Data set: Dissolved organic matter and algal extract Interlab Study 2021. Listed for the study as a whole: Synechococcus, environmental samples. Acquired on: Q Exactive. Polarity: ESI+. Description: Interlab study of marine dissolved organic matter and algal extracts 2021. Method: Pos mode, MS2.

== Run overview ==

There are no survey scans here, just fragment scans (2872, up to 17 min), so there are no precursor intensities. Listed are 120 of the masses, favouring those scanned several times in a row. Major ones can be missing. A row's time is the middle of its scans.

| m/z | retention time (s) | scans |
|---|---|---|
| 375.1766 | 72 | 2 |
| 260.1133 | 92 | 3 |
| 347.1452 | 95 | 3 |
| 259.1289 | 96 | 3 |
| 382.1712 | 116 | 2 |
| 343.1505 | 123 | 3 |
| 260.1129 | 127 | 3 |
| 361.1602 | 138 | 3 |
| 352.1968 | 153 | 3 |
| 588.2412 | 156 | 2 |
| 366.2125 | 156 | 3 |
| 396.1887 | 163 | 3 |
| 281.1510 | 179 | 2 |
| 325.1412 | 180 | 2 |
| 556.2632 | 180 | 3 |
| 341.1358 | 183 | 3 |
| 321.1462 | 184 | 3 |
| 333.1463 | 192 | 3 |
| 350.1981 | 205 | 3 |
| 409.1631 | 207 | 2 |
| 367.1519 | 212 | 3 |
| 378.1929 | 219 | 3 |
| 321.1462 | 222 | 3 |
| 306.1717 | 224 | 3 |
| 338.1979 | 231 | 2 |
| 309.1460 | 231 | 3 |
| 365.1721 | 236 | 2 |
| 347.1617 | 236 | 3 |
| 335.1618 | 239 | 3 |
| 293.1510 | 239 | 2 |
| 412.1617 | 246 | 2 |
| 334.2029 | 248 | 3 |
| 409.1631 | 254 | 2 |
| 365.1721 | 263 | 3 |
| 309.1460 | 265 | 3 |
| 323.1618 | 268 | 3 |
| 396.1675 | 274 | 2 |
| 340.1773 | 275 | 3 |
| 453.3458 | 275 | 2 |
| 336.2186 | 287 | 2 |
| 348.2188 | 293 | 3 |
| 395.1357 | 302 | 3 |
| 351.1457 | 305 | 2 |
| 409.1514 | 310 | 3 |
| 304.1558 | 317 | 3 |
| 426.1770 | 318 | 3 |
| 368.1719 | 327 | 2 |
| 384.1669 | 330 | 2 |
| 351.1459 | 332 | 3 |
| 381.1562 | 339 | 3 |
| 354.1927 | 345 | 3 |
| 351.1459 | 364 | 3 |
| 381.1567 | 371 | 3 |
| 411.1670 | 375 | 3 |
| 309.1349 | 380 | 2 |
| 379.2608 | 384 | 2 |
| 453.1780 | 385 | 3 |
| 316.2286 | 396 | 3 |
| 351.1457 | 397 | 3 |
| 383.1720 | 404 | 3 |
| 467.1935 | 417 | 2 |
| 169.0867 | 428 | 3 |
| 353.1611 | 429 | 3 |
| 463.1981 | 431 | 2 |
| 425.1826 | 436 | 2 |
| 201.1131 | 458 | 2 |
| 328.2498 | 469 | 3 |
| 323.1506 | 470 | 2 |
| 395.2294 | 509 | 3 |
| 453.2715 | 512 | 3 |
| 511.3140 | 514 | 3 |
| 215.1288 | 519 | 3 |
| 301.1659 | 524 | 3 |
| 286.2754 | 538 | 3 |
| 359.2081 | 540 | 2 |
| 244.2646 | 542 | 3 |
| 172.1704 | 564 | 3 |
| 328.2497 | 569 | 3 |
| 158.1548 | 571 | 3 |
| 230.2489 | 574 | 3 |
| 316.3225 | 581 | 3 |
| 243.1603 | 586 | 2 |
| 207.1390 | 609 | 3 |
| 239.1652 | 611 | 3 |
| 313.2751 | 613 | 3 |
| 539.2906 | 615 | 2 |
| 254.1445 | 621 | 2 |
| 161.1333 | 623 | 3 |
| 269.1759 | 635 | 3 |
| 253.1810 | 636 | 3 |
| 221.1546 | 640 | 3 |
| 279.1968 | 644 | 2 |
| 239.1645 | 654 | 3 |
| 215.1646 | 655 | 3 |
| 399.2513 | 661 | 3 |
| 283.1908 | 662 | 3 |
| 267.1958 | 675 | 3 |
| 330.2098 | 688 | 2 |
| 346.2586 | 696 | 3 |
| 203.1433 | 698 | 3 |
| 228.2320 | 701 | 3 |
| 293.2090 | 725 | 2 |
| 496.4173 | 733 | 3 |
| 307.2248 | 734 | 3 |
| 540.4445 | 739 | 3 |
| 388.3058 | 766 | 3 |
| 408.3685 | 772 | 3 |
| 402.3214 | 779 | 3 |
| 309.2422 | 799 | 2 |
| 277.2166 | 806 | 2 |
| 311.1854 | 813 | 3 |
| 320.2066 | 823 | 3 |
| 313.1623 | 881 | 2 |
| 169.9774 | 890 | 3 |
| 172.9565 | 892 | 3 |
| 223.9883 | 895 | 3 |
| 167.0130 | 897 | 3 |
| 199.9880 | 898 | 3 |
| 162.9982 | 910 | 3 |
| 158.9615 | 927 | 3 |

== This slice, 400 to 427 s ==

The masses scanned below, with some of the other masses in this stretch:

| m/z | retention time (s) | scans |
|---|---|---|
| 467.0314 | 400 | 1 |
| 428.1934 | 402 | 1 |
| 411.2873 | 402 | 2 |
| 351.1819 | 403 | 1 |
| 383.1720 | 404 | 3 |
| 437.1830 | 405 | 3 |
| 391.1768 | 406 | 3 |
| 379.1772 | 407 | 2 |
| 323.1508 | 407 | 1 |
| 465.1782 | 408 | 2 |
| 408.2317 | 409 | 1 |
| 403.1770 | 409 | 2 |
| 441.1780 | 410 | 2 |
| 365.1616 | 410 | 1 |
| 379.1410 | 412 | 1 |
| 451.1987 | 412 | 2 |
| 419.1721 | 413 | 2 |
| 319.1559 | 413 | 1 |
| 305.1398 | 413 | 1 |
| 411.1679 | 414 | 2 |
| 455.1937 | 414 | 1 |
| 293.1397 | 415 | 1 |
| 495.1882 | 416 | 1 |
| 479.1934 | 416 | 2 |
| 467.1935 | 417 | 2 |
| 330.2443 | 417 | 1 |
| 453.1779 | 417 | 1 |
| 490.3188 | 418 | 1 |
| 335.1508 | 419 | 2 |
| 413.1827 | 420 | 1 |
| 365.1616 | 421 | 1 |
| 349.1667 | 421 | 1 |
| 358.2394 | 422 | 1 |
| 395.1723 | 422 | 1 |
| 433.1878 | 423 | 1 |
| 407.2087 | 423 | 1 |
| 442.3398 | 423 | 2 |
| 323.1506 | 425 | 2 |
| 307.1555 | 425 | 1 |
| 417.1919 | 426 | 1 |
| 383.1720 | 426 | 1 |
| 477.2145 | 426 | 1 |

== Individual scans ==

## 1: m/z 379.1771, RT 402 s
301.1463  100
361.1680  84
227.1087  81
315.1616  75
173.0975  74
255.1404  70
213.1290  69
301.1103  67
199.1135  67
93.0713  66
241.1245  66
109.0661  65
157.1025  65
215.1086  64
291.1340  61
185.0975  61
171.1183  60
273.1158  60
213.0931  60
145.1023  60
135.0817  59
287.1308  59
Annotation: Ion C20H27O7+, likely [M+H]+ of C20H26O7; structure open.
Peak assignments: 93.0713 = C7H9+; 109.0661 = C7H9O+; 157.1025 = C12H13+; 171.1183 = C13H15+; 173.0975 = C12H13O+; 185.0975 = C13H13O+; 199.1135 = C14H15O+; 213.0931 = C14H13O2+; 213.1290 = C15H17O+; 215.1086 = C14H15O2+; 227.1087 = C15H15O2+; 241.1245 = C16H17O2+; 255.1404 = C17H19O2+; 287.1308 = C17H19O4+ loss of C3H8O3; 301.1103 = C17H17O5+; 301.1463 = C18H21O4+ loss of C2H6O3; 315.1616 = C19H23O4+ loss of CH2O2 + H2O; 361.1680 = C20H25O6+ loss of H2O

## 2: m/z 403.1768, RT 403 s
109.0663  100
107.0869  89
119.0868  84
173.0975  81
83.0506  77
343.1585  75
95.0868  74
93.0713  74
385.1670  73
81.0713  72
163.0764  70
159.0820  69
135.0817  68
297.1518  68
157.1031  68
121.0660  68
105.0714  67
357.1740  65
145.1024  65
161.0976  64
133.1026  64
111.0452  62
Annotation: Composition C22H27O7+; not identified further.
Peak assignments: 81.0713 = C6H9+; 83.0506 = C5H7O+; 93.0713 = C7H9+; 95.0868 = C7H11+; 105.0714 = C8H9+; 107.0869 = C8H11+; 109.0663 = C7H9O+; 111.0452 = C6H7O2+; 119.0868 = C9H11+; 121.0660 = C8H9O+; 157.1031 = C12H13+; 159.0820 = C11H11O+; 161.0976 = C11H13O+; 163.0764 = C10H11O2+; 173.0975 = C12H13O+; 297.1518 = C19H21O3+; 357.1740 = C21H25O5+ loss of CH2O2; 385.1670 = C22H25O6+ loss of H2O

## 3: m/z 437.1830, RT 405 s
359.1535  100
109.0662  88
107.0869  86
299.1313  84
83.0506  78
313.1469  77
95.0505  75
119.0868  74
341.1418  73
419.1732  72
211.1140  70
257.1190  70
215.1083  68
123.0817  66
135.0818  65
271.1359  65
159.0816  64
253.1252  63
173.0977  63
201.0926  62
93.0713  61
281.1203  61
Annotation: Ion C22H29O9+, likely [M+H]+ of C22H28O9; structure open.
Peak assignments: 83.0506 = C5H7O+; 93.0713 = C7H9+; 95.0505 = C6H7O+; 107.0869 = C8H11+; 109.0662 = C7H9O+; 119.0868 = C9H11+; 159.0816 = C11H11O+; 173.0977 = C12H13O+; 201.0926 = C13H13O2+; 211.1140 = C15H15O+; 215.1083 = C14H15O2+; 253.1252 = C17H17O2+; 257.1190 = C16H17O3+; 271.1359 = C17H19O3+; 299.1313 = C18H19O4+; 313.1469 = C19H21O4+; 341.1418 = C20H21O5+; 359.1535 = C20H23O6+ loss of C2H6O3; 419.1732 = C22H27O8+ loss of H2O

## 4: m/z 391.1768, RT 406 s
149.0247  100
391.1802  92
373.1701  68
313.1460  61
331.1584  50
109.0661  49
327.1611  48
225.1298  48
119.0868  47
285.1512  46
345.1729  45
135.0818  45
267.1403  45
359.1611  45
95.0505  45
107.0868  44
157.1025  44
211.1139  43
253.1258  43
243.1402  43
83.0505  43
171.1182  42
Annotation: Ion C21H27O7+, likely [M+H]+ of C21H26O7; structure open.
Peak assignments: 83.0505 = C5H7O+; 95.0505 = C6H7O+; 107.0868 = C8H11+; 109.0661 = C7H9O+; 119.0868 = C9H11+; 149.0247 = C8H5O3+; 157.1025 = C12H13+; 171.1182 = C13H15+; 211.1139 = C15H15O+; 225.1298 = C16H17O+; 243.1402 = C16H19O2+; 267.1403 = C18H19O2+; 285.1512 = C18H21O3+; 313.1460 = C19H21O4+ loss of C2H6O3; 327.1611 = C20H23O4+ loss of CH2O2 + H2O; 345.1729 = C20H25O5+ loss of CH2O2; 391.1802 = precursor

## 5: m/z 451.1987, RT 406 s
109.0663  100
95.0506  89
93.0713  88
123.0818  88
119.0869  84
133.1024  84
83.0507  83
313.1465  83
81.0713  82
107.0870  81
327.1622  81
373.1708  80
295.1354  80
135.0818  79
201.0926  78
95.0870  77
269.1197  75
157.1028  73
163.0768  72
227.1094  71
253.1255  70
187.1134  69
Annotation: Composition C23H31O9+; not identified further.
Peak assignments: 81.0713 = C6H9+; 83.0507 = C5H7O+; 93.0713 = C7H9+; 95.0506 = C6H7O+; 95.0870 = C7H11+; 107.0870 = C8H11+; 109.0663 = C7H9O+; 119.0869 = C9H11+; 157.1028 = C12H13+; 163.0768 = C10H11O2+; 187.1134 = C13H15O+; 201.0926 = C13H13O2+; 227.1094 = C15H15O2+; 253.1255 = C17H17O2+; 269.1197 = C17H17O3+; 313.1465 = C19H21O4+; 327.1622 = C20H23O4+

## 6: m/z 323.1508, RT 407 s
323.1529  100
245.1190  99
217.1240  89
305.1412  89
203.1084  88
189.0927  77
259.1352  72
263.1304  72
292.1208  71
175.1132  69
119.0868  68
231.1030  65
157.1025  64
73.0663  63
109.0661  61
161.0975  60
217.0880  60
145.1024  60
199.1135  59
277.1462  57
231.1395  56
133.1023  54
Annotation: Ion C17H23O6+, likely [M+H]+ of C17H22O6; structure open.
Peak assignments: 73.0663 = C4H9O+; 109.0661 = C7H9O+; 119.0868 = C9H11+; 157.1025 = C12H13+; 161.0975 = C11H13O+; 175.1132 = C12H15O+; 189.0927 = C12H13O2+; 199.1135 = C14H15O+; 203.1084 = C13H15O2+; 217.0880 = C13H13O3+; 217.1240 = C14H17O2+; 231.1030 = C14H15O3+ loss of C3H8O3; 231.1395 = C15H19O2+ loss of C2H4O4; 245.1190 = C15H17O3+ loss of C2H6O3; 259.1352 = C16H19O3+ loss of CH2O2 + H2O; 263.1304 = C15H19O4+ loss of C2H4O2; 277.1462 = C16H21O4+ loss of CH2O2; 305.1412 = C17H21O5+ loss of H2O; 323.1529 = precursor

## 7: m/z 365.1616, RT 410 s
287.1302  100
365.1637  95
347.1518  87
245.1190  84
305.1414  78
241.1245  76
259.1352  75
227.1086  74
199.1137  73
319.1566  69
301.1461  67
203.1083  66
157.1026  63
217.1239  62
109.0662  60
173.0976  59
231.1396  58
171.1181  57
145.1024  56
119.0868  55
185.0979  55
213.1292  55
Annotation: Ion C19H25O7+, likely [M+H]+ of C19H24O7; structure open.
Peak assignments: 109.0662 = C7H9O+; 119.0868 = C9H11+; 157.1026 = C12H13+; 171.1181 = C13H15+; 173.0976 = C12H13O+; 185.0979 = C13H13O+; 199.1137 = C14H15O+; 203.1083 = C13H15O2+; 213.1292 = C15H17O+; 217.1239 = C14H17O2+; 227.1086 = C15H15O2+; 231.1396 = C15H19O2+; 241.1245 = C16H17O2+; 245.1190 = C15H17O3+; 259.1352 = C16H19O3+; 287.1302 = C17H19O4+ loss of C2H6O3; 301.1461 = C18H21O4+ loss of CH2O2 + H2O; 305.1414 = C17H21O5+ loss of C2H4O2; 319.1566 = C18H23O5+ loss of CH2O2; 347.1518 = C19H23O6+ loss of H2O; 365.1637 = precursor

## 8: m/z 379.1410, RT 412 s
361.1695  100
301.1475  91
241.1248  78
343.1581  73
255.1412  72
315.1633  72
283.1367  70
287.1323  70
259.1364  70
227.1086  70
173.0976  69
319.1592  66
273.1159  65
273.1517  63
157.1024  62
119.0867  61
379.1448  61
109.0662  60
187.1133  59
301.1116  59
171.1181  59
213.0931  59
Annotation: Reads as calcium adduct ion (CaC14H26N3O5Na+).

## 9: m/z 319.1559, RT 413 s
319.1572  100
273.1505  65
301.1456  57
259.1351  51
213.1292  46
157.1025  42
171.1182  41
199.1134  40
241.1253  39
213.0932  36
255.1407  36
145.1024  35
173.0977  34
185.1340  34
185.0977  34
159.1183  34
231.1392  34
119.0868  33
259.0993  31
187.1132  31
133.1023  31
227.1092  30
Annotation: Composition C18H23O5+; not identified further.
Peak assignments: 119.0868 = C9H11+; 157.1025 = C12H13+; 159.1183 = C12H15+; 171.1182 = C13H15+; 173.0977 = C12H13O+; 185.0977 = C13H13O+; 185.1340 = C14H17+; 187.1132 = C13H15O+; 199.1134 = C14H15O+; 213.0932 = C14H13O2+; 213.1292 = C15H17O+; 227.1092 = C15H15O2+ loss of C3H8O3; 231.1392 = C15H19O2+ loss of C3H4O3; 241.1253 = C16H17O2+ loss of C2H6O3; 255.1407 = C17H19O2+ loss of CH2O2 + H2O; 259.0993 = C15H15O4+ loss of C3H8O; 259.1351 = C16H19O3+ loss of C2H4O2; 273.1505 = C17H21O3+ loss of CH2O2; 301.1456 = C18H21O4+ loss of H2O; 319.1572 = precursor

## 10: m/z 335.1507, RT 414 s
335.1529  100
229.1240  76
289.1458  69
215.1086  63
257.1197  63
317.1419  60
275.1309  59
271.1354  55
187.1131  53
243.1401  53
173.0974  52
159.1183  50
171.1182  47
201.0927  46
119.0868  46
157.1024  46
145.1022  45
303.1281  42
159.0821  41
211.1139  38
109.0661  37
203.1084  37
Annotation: Composition C18H23O6+; not identified further.
Peak assignments: 109.0661 = C7H9O+; 119.0868 = C9H11+; 157.1024 = C12H13+; 159.0821 = C11H11O+; 159.1183 = C12H15+; 171.1182 = C13H15+; 173.0974 = C12H13O+; 187.1131 = C13H15O+; 201.0927 = C13H13O2+; 203.1084 = C13H15O2+; 211.1139 = C15H15O+; 215.1086 = C14H15O2+; 229.1240 = C15H17O2+; 243.1401 = C16H19O2+ loss of C2H4O4; 257.1197 = C16H17O3+ loss of C2H6O3; 271.1354 = C17H19O3+ loss of CH2O2 + H2O; 275.1309 = C16H19O4+ loss of C2H4O2; 289.1458 = C17H21O4+ loss of CH2O2; 317.1419 = C18H21O5+ loss of H2O; 335.1529 = precursor

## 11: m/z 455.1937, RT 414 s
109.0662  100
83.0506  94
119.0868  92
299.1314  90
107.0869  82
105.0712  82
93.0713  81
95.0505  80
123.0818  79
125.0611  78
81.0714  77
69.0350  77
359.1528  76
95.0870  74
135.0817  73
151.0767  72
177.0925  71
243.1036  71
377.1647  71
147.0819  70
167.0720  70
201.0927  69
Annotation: Ion C22H31O10+, likely [M+H]+ of C22H30O10; structure open.
Peak assignments: 69.0350 = C4H5O+; 81.0714 = C6H9+; 83.0506 = C5H7O+; 93.0713 = C7H9+; 95.0505 = C6H7O+; 95.0870 = C7H11+; 105.0712 = C8H9+; 107.0869 = C8H11+; 109.0662 = C7H9O+; 119.0868 = C9H11+; 125.0611 = C7H9O2+; 147.0819 = C10H11O+; 151.0767 = C9H11O2+; 167.0720 = C9H11O3+; 177.0925 = C11H13O2+; 201.0927 = C13H13O2+; 243.1036 = C15H15O3+; 359.1528 = C20H23O6+

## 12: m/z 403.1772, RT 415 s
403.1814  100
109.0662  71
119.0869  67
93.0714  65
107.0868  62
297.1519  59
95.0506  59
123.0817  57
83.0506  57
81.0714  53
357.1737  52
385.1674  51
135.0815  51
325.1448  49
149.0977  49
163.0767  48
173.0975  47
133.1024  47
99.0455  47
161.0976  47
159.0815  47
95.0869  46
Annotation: Composition C22H27O7+; not identified further.
Peak assignments: 81.0714 = C6H9+; 83.0506 = C5H7O+; 93.0714 = C7H9+; 95.0506 = C6H7O+; 95.0869 = C7H11+; 99.0455 = C5H7O2+; 107.0868 = C8H11+; 109.0662 = C7H9O+; 119.0869 = C9H11+; 149.0977 = C10H13O+; 159.0815 = C11H11O+; 161.0976 = C11H13O+; 163.0767 = C10H11O2+; 173.0975 = C12H13O+; 297.1519 = C19H21O3+; 357.1737 = C21H25O5+ loss of CH2O2; 385.1674 = C22H25O6+ loss of H2O; 403.1814 = precursor

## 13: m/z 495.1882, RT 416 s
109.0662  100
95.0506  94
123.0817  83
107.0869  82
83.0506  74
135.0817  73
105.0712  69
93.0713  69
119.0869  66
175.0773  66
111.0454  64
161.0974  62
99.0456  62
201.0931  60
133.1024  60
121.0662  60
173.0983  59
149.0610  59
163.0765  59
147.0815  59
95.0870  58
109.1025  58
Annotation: Ion C24H31O11+, likely [M+H]+ of C24H30O11; structure open.
Peak assignments: 83.0506 = C5H7O+; 93.0713 = C7H9+; 95.0506 = C6H7O+; 95.0870 = C7H11+; 99.0456 = C5H7O2+; 105.0712 = C8H9+; 107.0869 = C8H11+; 109.0662 = C7H9O+; 109.1025 = C8H13+; 111.0454 = C6H7O2+; 119.0869 = C9H11+; 121.0662 = C8H9O+; 147.0815 = C10H11O+; 149.0610 = C9H9O2+; 161.0974 = C11H13O+; 163.0765 = C10H11O2+; 173.0983 = C12H13O+; 175.0773 = C11H11O2+; 201.0931 = C13H13O2+

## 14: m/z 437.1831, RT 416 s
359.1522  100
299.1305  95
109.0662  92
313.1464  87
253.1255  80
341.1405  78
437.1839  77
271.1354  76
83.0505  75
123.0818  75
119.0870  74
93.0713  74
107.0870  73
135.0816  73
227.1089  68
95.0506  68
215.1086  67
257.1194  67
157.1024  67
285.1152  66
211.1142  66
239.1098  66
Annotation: Ion C22H29O9+, likely [M+H]+ of C22H28O9; structure open.
Peak assignments: 83.0505 = C5H7O+; 93.0713 = C7H9+; 95.0506 = C6H7O+; 107.0870 = C8H11+; 109.0662 = C7H9O+; 119.0870 = C9H11+; 157.1024 = C12H13+; 211.1142 = C15H15O+; 215.1086 = C14H15O2+; 227.1089 = C15H15O2+; 239.1098 = C16H15O2+; 253.1255 = C17H17O2+; 257.1194 = C16H17O3+; 271.1354 = C17H19O3+; 285.1152 = C17H17O4+; 299.1305 = C18H19O4+; 313.1464 = C19H21O4+; 341.1405 = C20H21O5+; 359.1522 = C20H23O6+ loss of C2H6O3; 437.1839 = precursor

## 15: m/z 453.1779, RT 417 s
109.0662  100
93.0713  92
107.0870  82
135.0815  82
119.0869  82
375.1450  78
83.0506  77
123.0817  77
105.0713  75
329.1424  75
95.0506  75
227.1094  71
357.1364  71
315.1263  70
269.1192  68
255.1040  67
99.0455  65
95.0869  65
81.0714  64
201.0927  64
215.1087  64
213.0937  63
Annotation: Tentative composition C22H29O10+.
Peak assignments: 81.0714 = C6H9+; 83.0506 = C5H7O+; 93.0713 = C7H9+; 95.0506 = C6H7O+; 95.0869 = C7H11+; 99.0455 = C5H7O2+; 105.0713 = C8H9+; 107.0870 = C8H11+; 109.0662 = C7H9O+; 119.0869 = C9H11+; 201.0927 = C13H13O2+; 213.0937 = C14H13O2+; 215.1087 = C14H15O2+; 227.1094 = C15H15O2+; 255.1040 = C16H15O3+; 269.1192 = C17H17O3+; 315.1263 = C18H19O5+; 329.1424 = C19H21O5+; 357.1364 = C20H21O6+

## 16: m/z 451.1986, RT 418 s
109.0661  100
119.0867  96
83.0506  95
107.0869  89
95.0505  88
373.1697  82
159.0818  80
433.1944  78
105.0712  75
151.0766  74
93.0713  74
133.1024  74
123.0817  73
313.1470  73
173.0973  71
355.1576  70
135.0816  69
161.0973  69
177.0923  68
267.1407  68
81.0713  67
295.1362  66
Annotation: Composition C23H31O9+; not identified further.
Peak assignments: 81.0713 = C6H9+; 83.0506 = C5H7O+; 93.0713 = C7H9+; 95.0505 = C6H7O+; 105.0712 = C8H9+; 107.0869 = C8H11+; 109.0661 = C7H9O+; 119.0867 = C9H11+; 151.0766 = C9H11O2+; 159.0818 = C11H11O+; 161.0973 = C11H13O+; 173.0973 = C12H13O+; 177.0923 = C11H13O2+; 267.1407 = C18H19O2+; 313.1470 = C19H21O4+; 355.1576 = C21H23O5+

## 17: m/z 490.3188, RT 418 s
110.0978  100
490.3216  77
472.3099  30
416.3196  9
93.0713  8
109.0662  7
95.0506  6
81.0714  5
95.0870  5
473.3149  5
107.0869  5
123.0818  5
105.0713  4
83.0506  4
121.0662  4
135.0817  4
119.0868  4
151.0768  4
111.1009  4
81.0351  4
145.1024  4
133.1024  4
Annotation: Composition C28H44NO6+; not identified further.
Peak assignments: 81.0714 = C6H9+; 83.0506 = C5H7O+; 93.0713 = C7H9+; 95.0506 = C6H7O+; 95.0870 = C7H11+; 105.0713 = C8H9+; 107.0869 = C8H11+; 109.0662 = C7H9O+; 110.0978 = C7H12N+; 119.0868 = C9H11+; 121.0662 = C8H9O+; 416.3196 = C26H42NO3+ loss of C2H2O3; 472.3099 = C28H42NO5+ loss of H2O; 490.3216 = precursor

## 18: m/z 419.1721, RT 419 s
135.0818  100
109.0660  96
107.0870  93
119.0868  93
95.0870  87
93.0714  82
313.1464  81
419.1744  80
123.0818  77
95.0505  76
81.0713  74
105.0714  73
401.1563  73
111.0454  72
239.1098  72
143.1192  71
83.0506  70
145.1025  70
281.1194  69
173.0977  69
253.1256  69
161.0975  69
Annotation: Composition C22H27O8+; not identified further.
Peak assignments: 81.0713 = C6H9+; 83.0506 = C5H7O+; 93.0714 = C7H9+; 95.0505 = C6H7O+; 95.0870 = C7H11+; 105.0714 = C8H9+; 107.0870 = C8H11+; 109.0660 = C7H9O+; 111.0454 = C6H7O2+; 119.0868 = C9H11+; 161.0975 = C11H13O+; 173.0977 = C12H13O+; 239.1098 = C16H15O2+; 281.1194 = C18H17O3+; 313.1464 = C19H21O4+; 419.1744 = precursor

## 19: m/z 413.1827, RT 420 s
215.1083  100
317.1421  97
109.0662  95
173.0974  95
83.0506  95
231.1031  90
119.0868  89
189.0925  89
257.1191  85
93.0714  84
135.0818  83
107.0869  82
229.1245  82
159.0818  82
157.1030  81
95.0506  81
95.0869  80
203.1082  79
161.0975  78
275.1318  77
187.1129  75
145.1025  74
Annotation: Tentative composition C20H29O9+.
Peak assignments: 83.0506 = C5H7O+; 93.0714 = C7H9+; 95.0506 = C6H7O+; 95.0869 = C7H11+; 107.0869 = C8H11+; 109.0662 = C7H9O+; 119.0868 = C9H11+; 157.1030 = C12H13+; 159.0818 = C11H11O+; 161.0975 = C11H13O+; 173.0974 = C12H13O+; 187.1129 = C13H15O+; 189.0925 = C12H13O2+; 203.1082 = C13H15O2+; 215.1083 = C14H15O2+; 229.1245 = C15H17O2+; 231.1031 = C14H15O3+; 317.1421 = C18H21O5+

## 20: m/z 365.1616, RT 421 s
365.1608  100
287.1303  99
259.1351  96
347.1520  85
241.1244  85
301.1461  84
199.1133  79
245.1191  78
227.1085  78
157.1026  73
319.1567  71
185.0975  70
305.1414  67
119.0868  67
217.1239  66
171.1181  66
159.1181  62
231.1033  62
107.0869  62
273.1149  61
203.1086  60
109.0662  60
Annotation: Ion C19H25O7+, likely [M+H]+ of C19H24O7; structure open.
Peak assignments: 107.0869 = C8H11+; 109.0662 = C7H9O+; 119.0868 = C9H11+; 157.1026 = C12H13+; 159.1181 = C12H15+; 171.1181 = C13H15+; 185.0975 = C13H13O+; 199.1133 = C14H15O+; 203.1086 = C13H15O2+; 217.1239 = C14H17O2+; 227.1085 = C15H15O2+; 231.1033 = C14H15O3+; 241.1244 = C16H17O2+; 245.1191 = C15H17O3+; 259.1351 = C16H19O3+; 273.1149 = C16H17O4+ loss of C3H8O3; 287.1303 = C17H19O4+ loss of C2H6O3; 301.1461 = C18H21O4+ loss of CH2O2 + H2O; 305.1414 = C17H21O5+ loss of C2H4O2; 319.1567 = C18H23O5+ loss of CH2O2; 347.1520 = C19H23O6+ loss of H2O; 365.1608 = precursor

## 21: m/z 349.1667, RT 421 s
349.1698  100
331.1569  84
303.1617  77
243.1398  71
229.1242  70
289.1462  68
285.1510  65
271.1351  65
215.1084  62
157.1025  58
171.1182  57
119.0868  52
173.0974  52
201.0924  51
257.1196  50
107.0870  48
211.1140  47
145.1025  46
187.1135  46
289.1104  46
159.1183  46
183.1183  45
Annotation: Ion C19H25O6+, likely [M+H]+ of C19H24O6; structure open.
Peak assignments: 107.0870 = C8H11+; 119.0868 = C9H11+; 157.1025 = C12H13+; 159.1183 = C12H15+; 171.1182 = C13H15+; 173.0974 = C12H13O+; 183.1183 = C14H15+; 187.1135 = C13H15O+; 201.0924 = C13H13O2+; 211.1140 = C15H15O+; 215.1084 = C14H15O2+; 229.1242 = C15H17O2+; 243.1398 = C16H19O2+; 257.1196 = C16H17O3+ loss of C3H8O3; 271.1351 = C17H19O3+ loss of C2H6O3; 285.1510 = C18H21O3+ loss of CH2O2 + H2O; 289.1104 = C16H17O5+ loss of C3H8O; 289.1462 = C17H21O4+ loss of C2H4O2; 303.1617 = C18H23O4+ loss of CH2O2; 331.1569 = C19H23O5+ loss of H2O; 349.1698 = precursor

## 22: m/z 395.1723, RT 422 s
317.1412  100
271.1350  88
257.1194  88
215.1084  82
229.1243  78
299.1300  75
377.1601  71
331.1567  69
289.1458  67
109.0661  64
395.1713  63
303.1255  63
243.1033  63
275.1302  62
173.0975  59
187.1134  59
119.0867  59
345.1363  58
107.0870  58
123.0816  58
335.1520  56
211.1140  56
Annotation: Ion C20H27O8+, likely [M+H]+ of C20H26O8; structure open.
Peak assignments: 107.0870 = C8H11+; 109.0661 = C7H9O+; 119.0867 = C9H11+; 173.0975 = C12H13O+; 187.1134 = C13H15O+; 211.1140 = C15H15O+; 215.1084 = C14H15O2+; 229.1243 = C15H17O2+; 243.1033 = C15H15O3+; 257.1194 = C16H17O3+; 271.1350 = C17H19O3+; 275.1302 = C16H19O4+; 289.1458 = C17H21O4+; 299.1300 = C18H19O4+; 303.1255 = C17H19O5+ loss of C3H8O3; 317.1412 = C18H21O5+ loss of C2H6O3; 331.1567 = C19H23O5+ loss of CH2O2 + H2O; 335.1520 = C18H23O6+ loss of C2H4O2; 345.1363 = C19H21O6+; 395.1713 = precursor

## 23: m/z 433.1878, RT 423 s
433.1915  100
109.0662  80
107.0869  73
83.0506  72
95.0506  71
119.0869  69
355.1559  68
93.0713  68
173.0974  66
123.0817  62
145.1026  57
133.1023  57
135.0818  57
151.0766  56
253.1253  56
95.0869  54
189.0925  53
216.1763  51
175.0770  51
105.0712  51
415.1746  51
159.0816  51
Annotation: Composition C23H29O8+; not identified further.
Peak assignments: 83.0506 = C5H7O+; 93.0713 = C7H9+; 95.0506 = C6H7O+; 95.0869 = C7H11+; 105.0712 = C8H9+; 107.0869 = C8H11+; 109.0662 = C7H9O+; 119.0869 = C9H11+; 151.0766 = C9H11O2+; 159.0816 = C11H11O+; 173.0974 = C12H13O+; 175.0770 = C11H11O2+; 189.0925 = C12H13O2+; 253.1253 = C17H17O2+; 433.1915 = precursor

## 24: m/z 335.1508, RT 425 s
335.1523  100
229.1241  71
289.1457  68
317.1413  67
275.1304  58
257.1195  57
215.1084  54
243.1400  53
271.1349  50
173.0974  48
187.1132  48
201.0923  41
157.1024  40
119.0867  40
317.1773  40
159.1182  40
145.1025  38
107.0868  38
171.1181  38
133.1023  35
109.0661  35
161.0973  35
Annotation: Composition C18H23O6+; not identified further.
Peak assignments: 107.0868 = C8H11+; 109.0661 = C7H9O+; 119.0867 = C9H11+; 157.1024 = C12H13+; 159.1182 = C12H15+; 161.0973 = C11H13O+; 171.1181 = C13H15+; 173.0974 = C12H13O+; 187.1132 = C13H15O+; 201.0923 = C13H13O2+; 215.1084 = C14H15O2+; 229.1241 = C15H17O2+; 243.1400 = C16H19O2+ loss of C2H4O4; 257.1195 = C16H17O3+ loss of C2H6O3; 271.1349 = C17H19O3+ loss of CH2O2 + H2O; 275.1304 = C16H19O4+ loss of C2H4O2; 289.1457 = C17H21O4+ loss of CH2O2; 317.1413 = C18H21O5+ loss of H2O; 335.1523 = precursor

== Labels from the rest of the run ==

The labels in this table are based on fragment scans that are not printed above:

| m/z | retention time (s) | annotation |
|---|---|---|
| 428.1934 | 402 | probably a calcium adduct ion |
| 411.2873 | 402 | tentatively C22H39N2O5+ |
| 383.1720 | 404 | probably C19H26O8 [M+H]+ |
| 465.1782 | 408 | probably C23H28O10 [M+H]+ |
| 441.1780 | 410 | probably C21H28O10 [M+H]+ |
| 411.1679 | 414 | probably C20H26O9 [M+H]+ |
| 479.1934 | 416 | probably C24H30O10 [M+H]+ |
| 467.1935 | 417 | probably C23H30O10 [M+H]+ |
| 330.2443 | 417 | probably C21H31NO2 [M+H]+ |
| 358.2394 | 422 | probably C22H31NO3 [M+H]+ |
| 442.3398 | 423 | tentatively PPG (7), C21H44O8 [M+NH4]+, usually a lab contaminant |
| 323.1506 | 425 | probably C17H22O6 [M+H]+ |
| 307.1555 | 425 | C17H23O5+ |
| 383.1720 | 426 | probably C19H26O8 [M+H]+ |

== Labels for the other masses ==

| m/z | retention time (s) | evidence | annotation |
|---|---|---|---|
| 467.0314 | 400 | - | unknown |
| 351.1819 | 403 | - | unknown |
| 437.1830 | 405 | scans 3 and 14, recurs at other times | probably C22H28O9 [M+H]+ (perhaps background, or a peak's tail) |
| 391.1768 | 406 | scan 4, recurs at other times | probably C21H26O7 [M+H]+ (perhaps background, or a peak's tail) |
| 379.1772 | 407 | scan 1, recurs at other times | probably C20H26O7 [M+H]+ (perhaps background, or a peak's tail) |
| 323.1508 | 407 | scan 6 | probably C17H22O6 [M+H]+ |
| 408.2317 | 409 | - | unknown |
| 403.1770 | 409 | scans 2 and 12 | C22H27O7+ |
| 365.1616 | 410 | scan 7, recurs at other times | probably C19H24O7 [M+H]+ (perhaps background, or a peak's tail) |
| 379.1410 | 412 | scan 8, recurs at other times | probably a calcium adduct ion (perhaps background, or a peak's tail) |
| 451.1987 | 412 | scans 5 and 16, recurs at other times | C23H31O9+ (perhaps background, or a peak's tail) |
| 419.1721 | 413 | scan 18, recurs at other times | C22H27O8+ (perhaps background, or a peak's tail) |
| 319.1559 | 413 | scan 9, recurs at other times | C18H23O5+ (perhaps background, or a peak's tail) |
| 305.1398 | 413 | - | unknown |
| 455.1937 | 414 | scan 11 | probably C22H30O10 [M+H]+ |
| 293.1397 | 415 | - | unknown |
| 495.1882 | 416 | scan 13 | probably C24H30O11 [M+H]+ |
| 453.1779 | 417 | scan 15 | tentatively C22H29O10+ |
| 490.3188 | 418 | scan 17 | C28H44NO6+ |
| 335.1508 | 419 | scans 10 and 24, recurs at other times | C18H23O6+ (perhaps background, or a peak's tail) |
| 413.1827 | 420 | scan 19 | tentatively C20H29O9+ |
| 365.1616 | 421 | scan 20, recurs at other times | probably C19H24O7 [M+H]+ (perhaps background, or a peak's tail) |
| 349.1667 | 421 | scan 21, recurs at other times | probably C19H24O6 [M+H]+ (perhaps background, or a peak's tail) |
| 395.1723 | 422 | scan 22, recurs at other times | probably C20H26O8 [M+H]+ (perhaps background, or a peak's tail) |
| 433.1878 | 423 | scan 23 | C23H29O8+ |
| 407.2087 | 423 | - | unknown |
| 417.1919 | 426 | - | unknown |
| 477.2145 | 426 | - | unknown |